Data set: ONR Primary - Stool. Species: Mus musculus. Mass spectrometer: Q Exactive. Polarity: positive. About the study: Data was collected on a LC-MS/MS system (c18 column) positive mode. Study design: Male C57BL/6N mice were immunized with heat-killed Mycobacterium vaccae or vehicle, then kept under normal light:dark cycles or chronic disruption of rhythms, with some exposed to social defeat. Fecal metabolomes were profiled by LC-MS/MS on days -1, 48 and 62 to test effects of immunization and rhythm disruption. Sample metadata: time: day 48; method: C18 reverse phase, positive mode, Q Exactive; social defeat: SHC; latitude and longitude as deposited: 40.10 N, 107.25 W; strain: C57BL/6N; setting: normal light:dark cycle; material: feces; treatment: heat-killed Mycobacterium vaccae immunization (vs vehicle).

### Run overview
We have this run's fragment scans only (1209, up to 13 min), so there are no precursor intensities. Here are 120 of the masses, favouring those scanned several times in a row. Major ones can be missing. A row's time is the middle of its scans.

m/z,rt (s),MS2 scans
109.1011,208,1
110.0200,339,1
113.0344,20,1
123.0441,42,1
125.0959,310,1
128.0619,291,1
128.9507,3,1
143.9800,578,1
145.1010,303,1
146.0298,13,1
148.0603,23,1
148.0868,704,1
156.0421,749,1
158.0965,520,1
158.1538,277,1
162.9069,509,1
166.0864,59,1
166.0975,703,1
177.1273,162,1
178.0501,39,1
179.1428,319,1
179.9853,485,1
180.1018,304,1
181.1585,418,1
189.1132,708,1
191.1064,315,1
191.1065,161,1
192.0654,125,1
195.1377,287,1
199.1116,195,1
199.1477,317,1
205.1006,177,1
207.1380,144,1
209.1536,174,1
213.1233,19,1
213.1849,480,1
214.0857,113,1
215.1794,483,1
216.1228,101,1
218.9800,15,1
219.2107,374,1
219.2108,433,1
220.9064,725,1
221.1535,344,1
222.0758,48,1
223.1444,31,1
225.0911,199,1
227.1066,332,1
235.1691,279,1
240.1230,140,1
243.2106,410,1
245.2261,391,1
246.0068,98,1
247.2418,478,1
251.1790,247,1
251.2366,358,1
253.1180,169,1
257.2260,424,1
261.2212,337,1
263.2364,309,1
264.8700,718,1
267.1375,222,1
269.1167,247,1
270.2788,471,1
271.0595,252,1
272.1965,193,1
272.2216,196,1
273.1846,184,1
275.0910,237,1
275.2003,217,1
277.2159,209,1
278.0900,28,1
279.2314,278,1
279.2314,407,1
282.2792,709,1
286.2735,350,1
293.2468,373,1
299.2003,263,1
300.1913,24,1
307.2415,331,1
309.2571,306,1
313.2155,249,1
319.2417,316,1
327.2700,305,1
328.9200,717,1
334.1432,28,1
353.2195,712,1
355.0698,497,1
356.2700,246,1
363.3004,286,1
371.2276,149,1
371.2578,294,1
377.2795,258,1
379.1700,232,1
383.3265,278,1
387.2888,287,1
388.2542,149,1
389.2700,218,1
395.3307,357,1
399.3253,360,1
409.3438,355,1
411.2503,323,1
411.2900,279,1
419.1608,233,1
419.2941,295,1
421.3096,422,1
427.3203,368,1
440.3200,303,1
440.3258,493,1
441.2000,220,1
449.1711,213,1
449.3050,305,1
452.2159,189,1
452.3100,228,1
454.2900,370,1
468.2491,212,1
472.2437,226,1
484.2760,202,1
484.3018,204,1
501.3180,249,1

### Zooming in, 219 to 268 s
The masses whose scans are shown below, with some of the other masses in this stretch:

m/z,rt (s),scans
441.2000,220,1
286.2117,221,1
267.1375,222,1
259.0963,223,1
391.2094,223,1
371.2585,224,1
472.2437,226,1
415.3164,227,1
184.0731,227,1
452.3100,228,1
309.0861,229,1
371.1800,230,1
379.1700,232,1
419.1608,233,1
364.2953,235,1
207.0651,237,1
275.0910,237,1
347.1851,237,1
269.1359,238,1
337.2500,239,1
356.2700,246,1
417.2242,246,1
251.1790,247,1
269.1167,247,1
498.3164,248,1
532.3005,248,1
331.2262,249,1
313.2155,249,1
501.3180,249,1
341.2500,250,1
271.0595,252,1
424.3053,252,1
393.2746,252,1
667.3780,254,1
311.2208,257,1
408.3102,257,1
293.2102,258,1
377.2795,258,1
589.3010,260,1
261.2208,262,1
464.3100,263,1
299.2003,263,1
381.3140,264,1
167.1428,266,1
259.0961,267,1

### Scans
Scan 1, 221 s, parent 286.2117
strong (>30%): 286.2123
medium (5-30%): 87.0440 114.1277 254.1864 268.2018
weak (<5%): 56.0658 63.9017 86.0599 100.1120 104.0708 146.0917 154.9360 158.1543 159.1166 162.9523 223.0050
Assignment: Ion C14H28N3O3+; neutral C14H27N3O3, RDBE 3; structure open.

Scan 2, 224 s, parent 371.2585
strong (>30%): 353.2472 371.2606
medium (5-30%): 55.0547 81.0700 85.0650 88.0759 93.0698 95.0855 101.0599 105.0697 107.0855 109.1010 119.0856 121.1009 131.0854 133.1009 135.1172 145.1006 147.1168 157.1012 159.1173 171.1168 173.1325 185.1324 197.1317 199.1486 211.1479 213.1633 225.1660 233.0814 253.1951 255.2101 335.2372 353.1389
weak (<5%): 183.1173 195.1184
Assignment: Precursor loses 2 H2O to 335.2372. Low-mass fragments fit 159.1173 C12H15+, 145.1006 C11H13+, 119.0856 C9H11+, 95.0855 C7H11+, 81.0700 C6H9+.

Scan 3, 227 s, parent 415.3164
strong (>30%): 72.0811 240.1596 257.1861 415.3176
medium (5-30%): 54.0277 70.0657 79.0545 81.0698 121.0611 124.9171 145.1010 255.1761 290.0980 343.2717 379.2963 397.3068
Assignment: Tentative composition C22H43N2O5+. Estimated probability 0.54.

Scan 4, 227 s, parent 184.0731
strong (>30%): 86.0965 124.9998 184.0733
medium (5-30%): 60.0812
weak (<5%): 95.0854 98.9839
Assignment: Fragment formulas: 124.9998 C2H6O4P+, 86.0965 C5H12N+, 60.0812 C3H10N+. Ion formula C5H15NO4P+; adduct and structure open. Estimated probability 1.00.

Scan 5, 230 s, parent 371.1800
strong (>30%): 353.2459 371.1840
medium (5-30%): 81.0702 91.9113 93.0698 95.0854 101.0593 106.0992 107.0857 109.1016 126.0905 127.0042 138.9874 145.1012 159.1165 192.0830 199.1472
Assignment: Low-mass fragments fit 159.1165 C12H15+, 145.1012 C11H13+, 107.0857 C8H11+, 95.0854 C7H11+, 93.0698 C7H9+.

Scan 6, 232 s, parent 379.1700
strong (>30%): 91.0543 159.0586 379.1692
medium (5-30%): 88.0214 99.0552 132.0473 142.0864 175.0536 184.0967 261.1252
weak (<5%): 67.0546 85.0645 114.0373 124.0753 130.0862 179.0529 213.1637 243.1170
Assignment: Ion formula C19H27N2O4S+; adduct and structure open. Estimated probability 0.91.
Possible structures for C19H28N2O5S [M+H-H2O]+ (probability):
- CC(C)(CO)C(O)C(=O)NCCC(=O)NCCSC(=O)Cc1ccccc1 (in silico) (13%)
- not listed (87%)

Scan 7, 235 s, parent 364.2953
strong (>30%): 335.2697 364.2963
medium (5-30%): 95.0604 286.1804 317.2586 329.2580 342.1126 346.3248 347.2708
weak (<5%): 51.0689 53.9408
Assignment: Ion formula C21H38N3O2+; adduct and structure open. Estimated probability 0.99.

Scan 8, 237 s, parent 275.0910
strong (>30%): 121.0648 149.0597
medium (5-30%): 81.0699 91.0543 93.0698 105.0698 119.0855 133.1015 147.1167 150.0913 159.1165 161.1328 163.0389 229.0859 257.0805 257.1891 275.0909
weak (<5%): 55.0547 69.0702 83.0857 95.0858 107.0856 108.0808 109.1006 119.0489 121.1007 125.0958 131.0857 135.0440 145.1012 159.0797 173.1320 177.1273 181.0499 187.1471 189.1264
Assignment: C15H15O5+; most likely C15H14O5 as [M+H]+. No structure assigned. Estimated probability 0.90. Likely class: Stilbenes.
Possible structures for C15H14O5 [M+H]+ (probability):
- 6'-Hydroxy-O-desmethylangolensin, CC(C(=O)c1c(O)cc(O)cc1O)c1ccc(O)cc1 (27%)
- 3'-Hydroxy-O-desmethylangolensin, CC(C(=O)c1ccc(O)c(O)c1O)c1ccc(O)cc1 (17%)
- 5'-Hydroxy-O-desmethylangolensin, CC(C(=O)c1cc(O)c(O)cc1O)c1ccc(O)cc1 (14%)
- 2,5-dihydroxy-4-[1-(4-hydroxyphenyl)ethyl]benzoic acid, CC(c1ccc(O)cc1)c1cc(O)c(C(=O)O)cc1O (4%)
- not listed (38%)

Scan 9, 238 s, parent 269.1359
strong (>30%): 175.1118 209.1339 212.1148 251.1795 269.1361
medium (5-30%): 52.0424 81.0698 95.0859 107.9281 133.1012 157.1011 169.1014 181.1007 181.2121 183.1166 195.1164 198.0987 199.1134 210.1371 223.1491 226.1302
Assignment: Tentative composition C12H22NaO5+. The call may need more than this one scan.

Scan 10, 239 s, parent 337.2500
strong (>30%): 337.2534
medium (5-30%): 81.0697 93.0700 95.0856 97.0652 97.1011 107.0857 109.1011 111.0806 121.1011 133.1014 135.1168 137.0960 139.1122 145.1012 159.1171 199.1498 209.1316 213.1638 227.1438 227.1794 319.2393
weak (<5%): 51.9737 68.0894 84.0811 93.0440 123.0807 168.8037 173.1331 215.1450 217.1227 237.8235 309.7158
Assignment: Precursor loses H2O to 319.2393. Low-mass fragments fit 133.1014 C10H13+, 121.1011 C9H13+, 109.1011 C8H13+, 107.0857 C8H11+, 95.0856 C7H11+.

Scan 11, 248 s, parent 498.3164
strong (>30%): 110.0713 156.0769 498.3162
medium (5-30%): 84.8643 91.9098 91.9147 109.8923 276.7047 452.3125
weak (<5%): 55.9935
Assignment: Ranked ion formulas (unconfirmed): C25H44N3O7+, score 0.60. Top candidate: [M+H]+ of C25H43N3O7. Precursor loses CH2O2 to 452.3125. Low-mass fragments fit 156.0769 C6H10N3O2+, 110.0713 C5H8N3+. Commonly read as 110.0713 (histidine immonium), though other structures fit.

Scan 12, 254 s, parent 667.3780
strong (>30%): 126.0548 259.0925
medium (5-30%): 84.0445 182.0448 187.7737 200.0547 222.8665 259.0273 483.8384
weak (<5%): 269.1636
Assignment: Low-mass fragments fit 126.0548 C6H8NO2+, 84.0445 C4H6NO+. Commonly read as 84.0445 (glutamate or glutamine fragment), though other structures fit.

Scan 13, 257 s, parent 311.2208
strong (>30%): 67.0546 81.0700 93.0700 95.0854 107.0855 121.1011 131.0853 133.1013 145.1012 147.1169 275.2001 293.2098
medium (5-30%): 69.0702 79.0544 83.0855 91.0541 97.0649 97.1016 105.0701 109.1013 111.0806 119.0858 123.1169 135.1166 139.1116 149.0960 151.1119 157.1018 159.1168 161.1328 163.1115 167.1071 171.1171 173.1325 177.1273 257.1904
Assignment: Fragment formulas: 275.2001 C18H27O2+, 95.0854 C7H11+, 81.0700 C6H9+. Ion formula C18H31O4+; adduct and structure open. Estimated probability 1.00. Likely class: Fatty Acyls.

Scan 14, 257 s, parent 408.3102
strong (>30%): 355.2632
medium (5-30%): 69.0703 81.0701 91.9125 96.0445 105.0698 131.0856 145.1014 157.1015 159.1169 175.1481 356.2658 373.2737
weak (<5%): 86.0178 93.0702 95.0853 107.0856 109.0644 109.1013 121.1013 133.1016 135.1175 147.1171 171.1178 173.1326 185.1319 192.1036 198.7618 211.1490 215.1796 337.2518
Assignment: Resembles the [M+NH4]+ spectrum of ChenoDeoxyCholic acid (CC(CCC(=O)O)C1CCC2C3C(O)CC4CC(O)CCC4(C)C3CCC12C, m/z 410.3265); the precursor differs by -H2. (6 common, 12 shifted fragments) That gives C24H38O4 ([M+NH4]+). The scaffold is a hypothesis.

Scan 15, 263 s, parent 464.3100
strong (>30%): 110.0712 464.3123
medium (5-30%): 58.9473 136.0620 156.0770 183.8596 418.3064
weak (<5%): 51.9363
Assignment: Tentative composition C25H42N3O5+. Estimated probability 0.88. Likely class: Carboxylic acids and derivatives. This scan alone may not settle the call.

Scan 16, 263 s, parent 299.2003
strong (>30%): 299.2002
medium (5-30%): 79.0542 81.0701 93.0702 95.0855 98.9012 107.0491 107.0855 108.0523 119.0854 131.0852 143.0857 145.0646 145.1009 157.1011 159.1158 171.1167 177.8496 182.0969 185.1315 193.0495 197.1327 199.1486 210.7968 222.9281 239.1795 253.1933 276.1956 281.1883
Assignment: Peaks explained: 171.1167 C13H15+, 107.0491 C7H7O+, 81.0701 C6H9+. Ion formula C20H27O2+; adduct and structure open. Estimated probability 0.99.

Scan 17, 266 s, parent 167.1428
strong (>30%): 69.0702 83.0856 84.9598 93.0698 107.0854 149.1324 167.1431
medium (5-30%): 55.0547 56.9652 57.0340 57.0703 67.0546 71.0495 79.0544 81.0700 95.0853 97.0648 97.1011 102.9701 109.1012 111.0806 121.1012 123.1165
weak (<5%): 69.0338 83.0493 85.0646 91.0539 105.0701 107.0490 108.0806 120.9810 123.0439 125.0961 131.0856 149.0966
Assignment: Assigned product ions: 149.1324 C11H17+, 107.0854 C8H11+. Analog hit: Citronellic acid | CC(C)=CCCC(C)CC(=O)O | [M+H-H2O]+ | delta +14.0157 | +CH2. 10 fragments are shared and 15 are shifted. Ion formula C11H19O+. Likely change: one more CH2 (methylated form or homolog). The link is tentative.

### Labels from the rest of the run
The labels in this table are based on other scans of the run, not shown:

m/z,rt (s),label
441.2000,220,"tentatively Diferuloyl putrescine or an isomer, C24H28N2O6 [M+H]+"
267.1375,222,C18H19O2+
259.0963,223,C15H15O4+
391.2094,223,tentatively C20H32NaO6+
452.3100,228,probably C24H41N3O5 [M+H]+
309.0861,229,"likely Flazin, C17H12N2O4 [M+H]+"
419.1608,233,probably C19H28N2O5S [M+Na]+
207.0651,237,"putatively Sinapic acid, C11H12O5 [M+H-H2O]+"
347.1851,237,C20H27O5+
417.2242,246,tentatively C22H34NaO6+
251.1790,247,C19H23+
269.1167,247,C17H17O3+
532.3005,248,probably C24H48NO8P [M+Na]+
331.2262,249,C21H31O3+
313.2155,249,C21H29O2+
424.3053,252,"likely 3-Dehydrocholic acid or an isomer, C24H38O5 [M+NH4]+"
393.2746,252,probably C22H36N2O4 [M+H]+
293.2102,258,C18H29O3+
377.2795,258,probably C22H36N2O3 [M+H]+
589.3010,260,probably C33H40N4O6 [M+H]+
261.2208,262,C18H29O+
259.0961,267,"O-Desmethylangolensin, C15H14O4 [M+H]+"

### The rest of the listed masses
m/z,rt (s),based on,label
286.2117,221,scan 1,C14H28N3O3+
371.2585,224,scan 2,not assigned
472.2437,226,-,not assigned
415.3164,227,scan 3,tentatively C22H43N2O5+
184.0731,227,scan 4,C5H15NO4P+
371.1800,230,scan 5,not assigned
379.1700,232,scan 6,C19H27N2O4S+
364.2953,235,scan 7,C21H38N3O2+
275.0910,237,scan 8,probably C15H14O5 [M+H]+
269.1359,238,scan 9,tentatively C12H22NaO5+
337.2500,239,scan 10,not assigned
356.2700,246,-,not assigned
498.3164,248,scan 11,not assigned
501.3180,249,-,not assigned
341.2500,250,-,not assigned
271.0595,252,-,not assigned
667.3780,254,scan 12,not assigned
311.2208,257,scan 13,C18H31O4+
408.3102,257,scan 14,probably C24H38O4 [M+NH4]+
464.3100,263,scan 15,tentatively C25H42N3O5+
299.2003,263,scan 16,C20H27O2+
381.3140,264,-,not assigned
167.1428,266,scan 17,C11H19O+